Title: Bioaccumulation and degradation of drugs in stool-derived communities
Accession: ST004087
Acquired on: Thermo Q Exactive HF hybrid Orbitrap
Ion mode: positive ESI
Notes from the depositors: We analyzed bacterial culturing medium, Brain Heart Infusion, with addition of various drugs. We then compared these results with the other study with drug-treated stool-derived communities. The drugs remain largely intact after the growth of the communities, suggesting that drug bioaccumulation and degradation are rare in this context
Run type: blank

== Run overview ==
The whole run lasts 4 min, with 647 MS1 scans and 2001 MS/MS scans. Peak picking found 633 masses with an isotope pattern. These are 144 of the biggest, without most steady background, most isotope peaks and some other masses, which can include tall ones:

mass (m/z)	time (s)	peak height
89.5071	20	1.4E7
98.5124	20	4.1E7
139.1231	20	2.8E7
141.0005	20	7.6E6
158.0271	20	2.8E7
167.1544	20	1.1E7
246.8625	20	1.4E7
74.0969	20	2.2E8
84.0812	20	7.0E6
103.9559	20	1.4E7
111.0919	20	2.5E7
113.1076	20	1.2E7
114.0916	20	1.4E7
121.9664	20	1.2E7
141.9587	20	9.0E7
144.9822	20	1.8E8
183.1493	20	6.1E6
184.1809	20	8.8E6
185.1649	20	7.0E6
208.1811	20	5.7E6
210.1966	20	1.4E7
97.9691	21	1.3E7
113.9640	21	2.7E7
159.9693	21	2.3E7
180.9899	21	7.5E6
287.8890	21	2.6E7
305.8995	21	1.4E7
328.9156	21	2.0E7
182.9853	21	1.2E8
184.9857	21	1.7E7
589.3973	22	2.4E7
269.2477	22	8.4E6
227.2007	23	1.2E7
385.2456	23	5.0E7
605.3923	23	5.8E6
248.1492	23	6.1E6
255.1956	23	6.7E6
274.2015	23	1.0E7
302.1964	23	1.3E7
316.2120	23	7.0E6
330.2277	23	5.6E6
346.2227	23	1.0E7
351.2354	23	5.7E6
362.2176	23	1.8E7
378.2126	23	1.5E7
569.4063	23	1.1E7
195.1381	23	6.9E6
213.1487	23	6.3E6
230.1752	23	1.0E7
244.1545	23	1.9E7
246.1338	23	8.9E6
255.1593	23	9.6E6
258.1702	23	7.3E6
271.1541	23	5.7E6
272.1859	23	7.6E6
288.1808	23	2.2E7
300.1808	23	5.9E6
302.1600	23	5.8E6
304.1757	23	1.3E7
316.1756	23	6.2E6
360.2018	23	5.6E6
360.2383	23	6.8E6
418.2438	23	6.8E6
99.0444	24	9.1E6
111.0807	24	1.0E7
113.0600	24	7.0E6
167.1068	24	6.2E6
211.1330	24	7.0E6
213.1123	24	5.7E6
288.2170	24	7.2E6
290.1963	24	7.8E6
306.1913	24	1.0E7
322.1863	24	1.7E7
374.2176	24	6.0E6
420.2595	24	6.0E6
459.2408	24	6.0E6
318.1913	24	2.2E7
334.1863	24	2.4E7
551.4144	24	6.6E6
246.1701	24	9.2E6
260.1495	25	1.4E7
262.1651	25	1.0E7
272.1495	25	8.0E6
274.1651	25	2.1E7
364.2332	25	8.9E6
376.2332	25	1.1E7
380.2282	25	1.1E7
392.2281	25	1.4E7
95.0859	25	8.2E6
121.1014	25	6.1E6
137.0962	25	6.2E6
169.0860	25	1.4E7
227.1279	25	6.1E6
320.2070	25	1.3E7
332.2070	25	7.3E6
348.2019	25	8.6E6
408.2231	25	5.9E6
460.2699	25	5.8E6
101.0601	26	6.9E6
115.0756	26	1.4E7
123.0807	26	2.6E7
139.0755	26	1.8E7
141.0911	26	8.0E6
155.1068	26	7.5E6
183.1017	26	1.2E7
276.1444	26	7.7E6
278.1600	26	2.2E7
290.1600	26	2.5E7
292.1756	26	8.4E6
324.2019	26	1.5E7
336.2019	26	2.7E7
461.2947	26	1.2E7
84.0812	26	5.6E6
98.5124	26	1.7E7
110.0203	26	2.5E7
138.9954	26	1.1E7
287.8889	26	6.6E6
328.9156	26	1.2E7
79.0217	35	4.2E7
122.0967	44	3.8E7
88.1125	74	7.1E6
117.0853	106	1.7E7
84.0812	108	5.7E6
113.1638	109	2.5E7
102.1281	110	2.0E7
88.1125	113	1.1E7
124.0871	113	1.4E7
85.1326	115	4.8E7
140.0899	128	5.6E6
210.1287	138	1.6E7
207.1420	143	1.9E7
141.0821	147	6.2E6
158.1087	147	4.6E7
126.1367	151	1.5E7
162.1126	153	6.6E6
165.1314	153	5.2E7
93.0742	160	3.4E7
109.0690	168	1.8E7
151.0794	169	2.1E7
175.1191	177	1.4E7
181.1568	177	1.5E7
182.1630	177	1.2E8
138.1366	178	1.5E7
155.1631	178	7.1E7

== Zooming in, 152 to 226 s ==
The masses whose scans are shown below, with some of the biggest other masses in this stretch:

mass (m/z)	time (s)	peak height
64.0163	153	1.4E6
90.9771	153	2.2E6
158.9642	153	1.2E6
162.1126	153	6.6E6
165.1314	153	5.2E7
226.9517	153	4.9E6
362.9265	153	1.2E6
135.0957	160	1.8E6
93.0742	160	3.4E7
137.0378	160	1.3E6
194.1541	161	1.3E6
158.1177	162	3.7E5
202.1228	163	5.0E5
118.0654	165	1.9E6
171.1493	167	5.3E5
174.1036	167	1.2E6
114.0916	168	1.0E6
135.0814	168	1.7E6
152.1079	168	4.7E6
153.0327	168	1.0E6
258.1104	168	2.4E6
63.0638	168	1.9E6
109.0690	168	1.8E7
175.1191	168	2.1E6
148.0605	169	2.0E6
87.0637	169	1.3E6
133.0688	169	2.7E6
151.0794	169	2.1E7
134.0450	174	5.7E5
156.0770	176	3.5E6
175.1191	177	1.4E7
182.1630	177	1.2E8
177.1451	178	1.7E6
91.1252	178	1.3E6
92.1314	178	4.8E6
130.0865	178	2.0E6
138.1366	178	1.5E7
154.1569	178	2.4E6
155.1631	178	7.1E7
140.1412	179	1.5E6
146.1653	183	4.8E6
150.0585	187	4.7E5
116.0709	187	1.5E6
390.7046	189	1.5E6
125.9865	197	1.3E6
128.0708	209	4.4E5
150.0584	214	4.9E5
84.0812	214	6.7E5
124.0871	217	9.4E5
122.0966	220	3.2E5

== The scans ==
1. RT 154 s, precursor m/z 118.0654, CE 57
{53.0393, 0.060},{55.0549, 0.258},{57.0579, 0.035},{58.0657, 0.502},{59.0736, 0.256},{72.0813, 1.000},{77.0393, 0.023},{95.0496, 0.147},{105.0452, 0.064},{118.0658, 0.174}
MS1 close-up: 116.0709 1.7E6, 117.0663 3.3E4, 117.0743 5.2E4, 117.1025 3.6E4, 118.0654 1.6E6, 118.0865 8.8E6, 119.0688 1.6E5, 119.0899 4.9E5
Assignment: Composition C8H8N+; not identified further. The spectrum may be mixed.

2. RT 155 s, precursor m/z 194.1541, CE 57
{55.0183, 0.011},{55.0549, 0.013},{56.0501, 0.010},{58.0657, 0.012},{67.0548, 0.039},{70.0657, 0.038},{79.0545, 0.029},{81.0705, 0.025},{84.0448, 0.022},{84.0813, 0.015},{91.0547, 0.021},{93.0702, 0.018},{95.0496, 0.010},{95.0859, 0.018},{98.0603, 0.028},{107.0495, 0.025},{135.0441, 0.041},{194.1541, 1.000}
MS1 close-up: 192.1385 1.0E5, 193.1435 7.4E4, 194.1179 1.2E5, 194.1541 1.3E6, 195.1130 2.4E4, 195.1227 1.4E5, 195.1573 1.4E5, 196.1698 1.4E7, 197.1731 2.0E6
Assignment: Ion C12H20NO+, likely [M+H]+ of C12H19NO; structure open. (p = 0.75).
Candidates for C12H19NO [M+H]+, with the chance of each:
1-azatricyclo[7.3.1.05,13]tridecan-2-one, O=C1CCC2CCCC3CCCN1C32 0.17
other 0.83
Peaks:
194.1541 C12H20NO+ (precursor)
107.0495 C7H7O+ (loss of C5H13N)
98.0603 C5H8NO+ (loss of C7H12)
95.0859 C7H11+ (loss of C5H9NO)
95.0496 C6H7O+ (loss of C6H13N)
93.0702 C7H9+
91.0547 C7H7+
84.0813 C5H10N+
84.0448 C4H6NO+
81.0705 C6H9+
79.0545 C6H7+
70.0657 C4H8N+
67.0548 C5H7+
58.0657 C3H8N+
56.0501 C3H6N+
55.0549 C4H7+
55.0183 C3H3O+

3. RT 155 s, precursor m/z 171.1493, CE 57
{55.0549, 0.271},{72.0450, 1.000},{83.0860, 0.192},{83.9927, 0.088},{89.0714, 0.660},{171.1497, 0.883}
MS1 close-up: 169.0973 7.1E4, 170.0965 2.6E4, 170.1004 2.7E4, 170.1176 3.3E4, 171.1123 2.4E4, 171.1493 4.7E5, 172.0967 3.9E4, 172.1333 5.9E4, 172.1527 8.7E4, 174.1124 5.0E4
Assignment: Ion C9H19N2O+, likely [M+H]+ of C9H18N2O; structure open. (p = 0.89).
Candidates for C9H18N2O [M+H]+, with the chance of each:
3-Cyclohexyl-1,1-dimethylurea, CN(C)C(=O)NC1CCCCC1 0.28
other 0.72
Peaks:
171.1497 C9H19N2O+ (precursor)
89.0714 C3H9N2O+ (loss of C6H10)
83.0860 C6H11+ (loss of C3H8N2O)
72.0450 C3H6NO+ (loss of C6H13N)
55.0549 C4H7+

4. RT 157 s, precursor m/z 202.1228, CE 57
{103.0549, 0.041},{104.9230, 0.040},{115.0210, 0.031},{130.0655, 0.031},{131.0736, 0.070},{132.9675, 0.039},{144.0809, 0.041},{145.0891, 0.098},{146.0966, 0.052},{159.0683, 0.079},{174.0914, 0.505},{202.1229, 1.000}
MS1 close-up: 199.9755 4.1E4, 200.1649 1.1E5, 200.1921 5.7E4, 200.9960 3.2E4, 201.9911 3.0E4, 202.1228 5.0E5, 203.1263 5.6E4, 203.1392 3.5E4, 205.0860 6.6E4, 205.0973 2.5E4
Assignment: [M+H]+ of C13H15NO; best candidate, uncertain: 6-ethoxy-2,4-dimethylquinoline, CCOc1ccc2nc(C)cc(C)c2c1. (p = 0.65).
Candidates for C13H15NO [M+H]+, with the chance of each:
6-ethoxy-2,4-dimethylquinoline, CCOc1ccc2nc(C)cc(C)c2c1 0.65
other 0.35
Peaks:
202.1229 C13H16NO+ (precursor)
174.0914 C11H12NO+ (loss of C2H4)
159.0683 C10H9NO+•
146.0966 C10H12N+ (loss of C3H4O)
145.0891 C10H11N+•
144.0809 C10H10N+ (loss of C3H6O)
131.0736 C9H9N+•
130.0655 C9H8N+ (loss of C4H8O)
103.0549 C8H7+ (loss of C5H9NO)

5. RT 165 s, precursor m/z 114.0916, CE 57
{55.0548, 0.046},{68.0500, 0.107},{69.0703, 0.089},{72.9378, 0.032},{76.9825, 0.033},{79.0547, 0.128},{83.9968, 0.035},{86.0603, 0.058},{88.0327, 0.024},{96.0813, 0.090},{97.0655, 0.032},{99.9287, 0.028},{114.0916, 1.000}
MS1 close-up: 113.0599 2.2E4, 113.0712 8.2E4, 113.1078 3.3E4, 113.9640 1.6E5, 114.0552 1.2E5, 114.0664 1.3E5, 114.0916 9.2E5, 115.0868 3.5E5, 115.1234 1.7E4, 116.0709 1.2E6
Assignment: Composition C6H12NO+; not identified further. (p = 1.00).
Peaks:
114.0916 C6H12NO+ (precursor)
97.0655 C6H9O+ (loss of NH3)
96.0813 C6H10N+ (loss of H2O)
86.0603 C4H8NO+ (loss of C2H4)
79.0547 C6H7+ (loss of H2O + NH3)
69.0703 C5H9+ (loss of CH3NO)
68.0500 C4H6N+ (loss of C2H6O)
55.0548 C4H7+ (loss of C2H5NO)

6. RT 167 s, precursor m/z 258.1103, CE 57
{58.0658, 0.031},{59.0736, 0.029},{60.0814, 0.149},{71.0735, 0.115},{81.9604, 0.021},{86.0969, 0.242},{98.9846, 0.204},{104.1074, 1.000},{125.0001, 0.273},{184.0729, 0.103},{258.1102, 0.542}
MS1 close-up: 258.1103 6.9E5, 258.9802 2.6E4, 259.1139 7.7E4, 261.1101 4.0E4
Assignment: C8H20NO6P, seen as [M+H]+. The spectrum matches Glycero-3-phosphocholine, C[N+](C)(C)CCOP(=O)([O-])OCC(O)CO (MSI level 2). (Lipids and lipid-like molecules > Glycerophospholipids).
Peaks:
258.1102 C8H21NO6P+ (precursor)
125.0001 C2H6O4P+
104.1074 C5H14NO+
98.9846 H4O4P+
86.0969 C5H12N+
60.0814 C3H10N+
58.0658 C3H8N+

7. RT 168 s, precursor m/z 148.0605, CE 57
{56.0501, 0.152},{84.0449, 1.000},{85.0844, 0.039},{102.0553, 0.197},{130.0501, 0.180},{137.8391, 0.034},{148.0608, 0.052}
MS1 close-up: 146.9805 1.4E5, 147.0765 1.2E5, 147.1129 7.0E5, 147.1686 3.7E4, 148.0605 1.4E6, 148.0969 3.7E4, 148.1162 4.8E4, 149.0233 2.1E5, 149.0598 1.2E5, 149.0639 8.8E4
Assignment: [M+H]+ of C5H9NO4: glutamic acid, NC(CCC(=O)O)C(=O)O. (p = 0.93). Likely class: Carboxylic acids and derivatives.
Candidates for C5H9NO4 [M+H]+, with the chance of each:
glutamic acid, NC(CCC(=O)O)C(=O)O 0.93
other 0.07
Peaks:
148.0608 C5H10NO4+ (precursor)
130.0501 C5H8NO3+ (loss of H2O)
102.0553 C4H8NO2+ (loss of CH2O2)
84.0449 C4H6NO+ (loss of CH2O2 + H2O)
56.0501 C3H6N+ (loss of C2H4O4)

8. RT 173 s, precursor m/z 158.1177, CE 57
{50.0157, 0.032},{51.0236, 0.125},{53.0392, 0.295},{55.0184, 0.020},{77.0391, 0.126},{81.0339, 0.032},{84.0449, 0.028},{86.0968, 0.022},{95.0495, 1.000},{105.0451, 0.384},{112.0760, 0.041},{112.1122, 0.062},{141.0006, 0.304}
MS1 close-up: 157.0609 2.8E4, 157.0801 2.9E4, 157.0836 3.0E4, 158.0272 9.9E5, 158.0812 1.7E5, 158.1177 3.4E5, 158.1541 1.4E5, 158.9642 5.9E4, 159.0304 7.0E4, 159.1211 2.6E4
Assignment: Composition C8H16NO2+; not identified further. (p = 0.98).
Peaks:
112.1122 C7H14N+ (loss of CH2O2)
112.0760 C6H10NO+ (loss of C2H6O)
95.0495 C6H7O+
77.0391 C6H5+
53.0392 C4H5+
51.0236 C4H3+

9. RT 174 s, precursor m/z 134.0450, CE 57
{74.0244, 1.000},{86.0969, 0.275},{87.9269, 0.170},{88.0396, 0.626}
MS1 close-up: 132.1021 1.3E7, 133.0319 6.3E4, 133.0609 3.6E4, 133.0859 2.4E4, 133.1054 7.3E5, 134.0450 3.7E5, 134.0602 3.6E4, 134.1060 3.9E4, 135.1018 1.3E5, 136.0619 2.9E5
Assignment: [M+H]+ of C4H7NO4: Aspartic acid, NC(CC(=O)O)C(=O)O. (p = 0.96). Likely class: Carboxylic acids and derivatives.
Candidates for C4H7NO4 [M+H]+, with the chance of each:
Aspartic acid, NC(CC(=O)O)C(=O)O 0.96
other 0.04
Peaks:
88.0396 C3H6NO2+ (loss of CH2O2)
74.0244 C2H4NO2+ (loss of C2H4O2)

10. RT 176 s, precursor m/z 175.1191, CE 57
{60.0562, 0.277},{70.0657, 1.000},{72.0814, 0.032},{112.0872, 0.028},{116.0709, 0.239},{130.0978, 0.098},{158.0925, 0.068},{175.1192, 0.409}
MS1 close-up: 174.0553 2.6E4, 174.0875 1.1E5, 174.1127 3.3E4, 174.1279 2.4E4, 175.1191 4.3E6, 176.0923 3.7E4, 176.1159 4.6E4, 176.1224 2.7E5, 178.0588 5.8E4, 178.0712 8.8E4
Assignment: Putatively Arginine (C6H14N4O2, [M+H]+): N=C(N)NCCCC(N)C(=O)O. Belongs to Carboxylic acids and derivatives.
Peaks:
175.1192 C6H15N4O2+ (precursor)
158.0925 C6H12N3O2+ (loss of NH3)
130.0978 C5H12N3O+ (loss of CH3NO)
116.0709 C5H10NO2+ from *CCCC(N)C(=O)O
112.0872 C5H10N3+ (loss of CH5NO2)
72.0814 C4H10N+
70.0657 C4H8N+

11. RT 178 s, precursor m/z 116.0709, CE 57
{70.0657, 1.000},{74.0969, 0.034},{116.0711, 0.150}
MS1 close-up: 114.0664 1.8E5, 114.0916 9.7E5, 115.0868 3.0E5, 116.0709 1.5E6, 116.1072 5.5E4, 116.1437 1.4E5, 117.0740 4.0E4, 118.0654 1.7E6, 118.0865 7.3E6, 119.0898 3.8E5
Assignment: Composition C5H10NO2+; not identified further. (p = 0.92). Likely class: Carboxylic acids and derivatives. Possibly formed in the source.
Peaks:
116.0711 C5H10NO2+ (precursor)
70.0657 C4H8N+ (loss of CH2O2)

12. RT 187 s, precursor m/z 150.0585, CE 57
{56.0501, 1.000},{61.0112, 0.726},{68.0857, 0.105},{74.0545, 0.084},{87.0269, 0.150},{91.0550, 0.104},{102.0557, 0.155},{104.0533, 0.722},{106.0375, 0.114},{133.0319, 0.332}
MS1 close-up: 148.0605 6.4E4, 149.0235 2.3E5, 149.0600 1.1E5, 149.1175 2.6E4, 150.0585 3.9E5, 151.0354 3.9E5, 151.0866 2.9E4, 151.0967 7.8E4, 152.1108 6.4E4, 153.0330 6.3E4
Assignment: Level 2: Methionine | C5H11NO2S | [M+H]+ | CSCCC(N)C(=O)O.
Peaks:
133.0319 C5H9O2S+ (loss of NH3)
104.0533 C4H10NS+ (loss of CH2O2)
102.0557 C4H8NO2+ (loss of CH4S)
87.0269 C4H7S+ (loss of CH5NO2)
61.0112 C2H5S+ (loss of C3H7NO2)
56.0501 C3H6N+ (loss of C2H6O2S)

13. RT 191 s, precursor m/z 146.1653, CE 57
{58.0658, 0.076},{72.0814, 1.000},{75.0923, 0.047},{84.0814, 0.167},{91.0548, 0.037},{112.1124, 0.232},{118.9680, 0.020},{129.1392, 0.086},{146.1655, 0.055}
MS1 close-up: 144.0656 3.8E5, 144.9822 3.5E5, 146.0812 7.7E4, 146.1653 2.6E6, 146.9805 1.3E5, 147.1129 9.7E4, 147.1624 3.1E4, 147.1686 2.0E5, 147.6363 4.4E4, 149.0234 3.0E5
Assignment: C7H19N3, seen as [M+H]+. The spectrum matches spermidine, NCCCCNCCCN (MSI level 2).
Peaks:
146.1655 C7H20N3+ (precursor)
129.1392 C7H17N2+ (loss of NH3)
75.0923 C3H11N2+ (loss of C4H9N)
72.0814 C4H10N+ from *CCCCN
58.0658 C3H8N+ (loss of C4H12N2)

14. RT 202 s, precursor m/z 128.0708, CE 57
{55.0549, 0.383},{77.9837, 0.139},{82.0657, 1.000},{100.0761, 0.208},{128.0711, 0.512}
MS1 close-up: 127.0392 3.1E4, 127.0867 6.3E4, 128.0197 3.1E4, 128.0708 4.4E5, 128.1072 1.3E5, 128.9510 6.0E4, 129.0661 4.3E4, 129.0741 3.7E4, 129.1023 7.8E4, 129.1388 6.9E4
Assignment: Composition C6H10NO2+; not identified further. (p = 1.00).
Candidates, with the chance of each:
O=C(O)C1=NCCCC1 as [M+H]+ 0.31
Isoguvacine, O=C(O)C1=CCNCC1 as [M+H]+ 0.07
O=C(O)C1CCC(O)CN1 as [M+H-H2O]+ 0.04
4-Methylene-proline, C=C1CNC(C(=O)O)C1 as [M+H]+ 0.04
other 0.54
Peaks:
128.0711 C6H10NO2+ (precursor)
100.0761 C5H10NO+ (loss of CO)
82.0657 C5H8N+ (loss of CH2O2)
55.0549 C4H7+ (loss of C2H3NO2)

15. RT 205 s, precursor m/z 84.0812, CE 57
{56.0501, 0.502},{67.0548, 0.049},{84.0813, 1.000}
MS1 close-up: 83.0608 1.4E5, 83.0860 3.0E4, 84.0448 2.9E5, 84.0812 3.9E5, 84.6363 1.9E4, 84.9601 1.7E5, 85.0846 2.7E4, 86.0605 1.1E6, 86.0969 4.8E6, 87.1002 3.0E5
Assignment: Composition C5H10N+; not identified further. (p = 0.91).
Candidates for C5H9N [M+H]+, with the chance of each:
Pentanenitrile, CCCCC#N 0.20
2-methyl-3-methylideneazetidine, C=C1CNC1C 0.04
other 0.76
Peaks:
84.0813 C5H10N+ (precursor)
67.0548 C5H7+ (loss of NH3)
56.0501 C3H6N+ (loss of C2H4)

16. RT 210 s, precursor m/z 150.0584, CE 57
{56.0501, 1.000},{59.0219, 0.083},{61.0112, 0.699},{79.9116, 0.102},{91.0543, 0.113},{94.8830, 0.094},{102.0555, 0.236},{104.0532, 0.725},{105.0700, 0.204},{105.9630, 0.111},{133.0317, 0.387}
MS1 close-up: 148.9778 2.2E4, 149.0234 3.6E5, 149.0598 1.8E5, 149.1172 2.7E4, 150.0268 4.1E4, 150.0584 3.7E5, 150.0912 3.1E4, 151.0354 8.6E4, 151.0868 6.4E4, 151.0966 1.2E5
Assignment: Level 2: Methionine | C5H11NO2S | [M+H]+ | CSCCC(N)C(=O)O. Compound class: Carboxylic acids and derivatives.
Peaks:
133.0317 C5H9O2S+ (loss of NH3)
104.0532 C4H10NS+ (loss of CH2O2)
102.0555 C4H8NO2+ (loss of CH4S)
61.0112 C2H5S+ (loss of C3H7NO2)
56.0501 C3H6N+ (loss of C2H6O2S)

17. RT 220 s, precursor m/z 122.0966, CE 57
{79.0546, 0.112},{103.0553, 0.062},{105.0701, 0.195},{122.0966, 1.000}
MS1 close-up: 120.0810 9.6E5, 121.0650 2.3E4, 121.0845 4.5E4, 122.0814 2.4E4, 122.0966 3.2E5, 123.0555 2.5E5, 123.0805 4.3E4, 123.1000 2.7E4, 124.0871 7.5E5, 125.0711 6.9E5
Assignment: Composition C8H12N+; not identified further. (p = 1.00).
Peaks:
122.0966 C8H12N+ (precursor)
105.0701 C8H9+ (loss of NH3)
79.0546 C6H7+ (loss of C2H5N)

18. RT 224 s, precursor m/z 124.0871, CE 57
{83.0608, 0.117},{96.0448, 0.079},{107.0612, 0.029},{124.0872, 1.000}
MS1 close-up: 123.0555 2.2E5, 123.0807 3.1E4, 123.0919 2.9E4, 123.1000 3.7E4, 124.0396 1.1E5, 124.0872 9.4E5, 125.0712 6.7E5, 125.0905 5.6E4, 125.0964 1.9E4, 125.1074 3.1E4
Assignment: Composition C6H10N3+; not identified further. (p = 1.00).
Peaks:
124.0872 C6H10N3+ (precursor)
107.0612 C6H7N2+ (loss of NH3)
83.0608 C4H7N2+ (loss of C2H3N)

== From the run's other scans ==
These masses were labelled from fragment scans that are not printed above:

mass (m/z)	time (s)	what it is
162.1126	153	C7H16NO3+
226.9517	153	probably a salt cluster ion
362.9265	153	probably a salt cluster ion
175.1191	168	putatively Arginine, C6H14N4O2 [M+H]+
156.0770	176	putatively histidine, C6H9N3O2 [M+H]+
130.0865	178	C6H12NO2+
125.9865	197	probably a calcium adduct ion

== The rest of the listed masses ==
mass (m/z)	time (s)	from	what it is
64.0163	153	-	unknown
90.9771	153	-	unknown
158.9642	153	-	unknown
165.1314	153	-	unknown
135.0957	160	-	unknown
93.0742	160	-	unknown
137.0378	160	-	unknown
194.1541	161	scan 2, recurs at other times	probably C12H19NO [M+H]+ (perhaps background, or a peak's tail)
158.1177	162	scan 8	C8H16NO2+
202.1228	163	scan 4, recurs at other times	tentatively 6-ethoxy-2,4-dimethylquinoline, C13H15NO [M+H]+ (perhaps background, or a peak's tail)
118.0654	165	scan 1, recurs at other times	probably C8H8N+ (the spectrum may be mixed) (perhaps background, or a peak's tail)
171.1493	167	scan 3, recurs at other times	probably C9H18N2O [M+H]+ (perhaps background, or a peak's tail)
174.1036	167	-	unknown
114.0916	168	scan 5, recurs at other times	C6H12NO+ (perhaps background, or a peak's tail)
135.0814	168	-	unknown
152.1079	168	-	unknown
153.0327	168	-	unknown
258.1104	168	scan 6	putatively Glycero-3-phosphocholine, C8H20NO6P [M+H]+
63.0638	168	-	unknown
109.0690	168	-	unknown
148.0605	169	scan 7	glutamic acid, C5H9NO4 [M+H]+
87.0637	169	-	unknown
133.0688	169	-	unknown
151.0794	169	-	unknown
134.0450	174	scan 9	Aspartic acid, C4H7NO4 [M+H]+
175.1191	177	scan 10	putatively Arginine, C6H14N4O2 [M+H]+
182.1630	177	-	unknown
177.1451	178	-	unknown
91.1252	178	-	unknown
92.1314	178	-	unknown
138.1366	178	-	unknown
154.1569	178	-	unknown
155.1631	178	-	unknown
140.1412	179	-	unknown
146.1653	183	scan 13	putatively spermidine, C7H19N3 [M+H]+
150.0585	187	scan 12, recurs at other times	putatively Methionine, C5H11NO2S [M+H]+ (perhaps background, or a peak's tail)
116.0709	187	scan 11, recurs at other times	C5H10NO2+ (perhaps background, or a peak's tail)
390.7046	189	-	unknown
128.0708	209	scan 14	C6H10NO2+
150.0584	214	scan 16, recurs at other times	putatively Methionine, C5H11NO2S [M+H]+ (perhaps background, or a peak's tail)
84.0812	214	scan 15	C5H10N+
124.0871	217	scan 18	C6H10N3+
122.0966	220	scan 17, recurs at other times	C8H12N+ (perhaps background, or a peak's tail)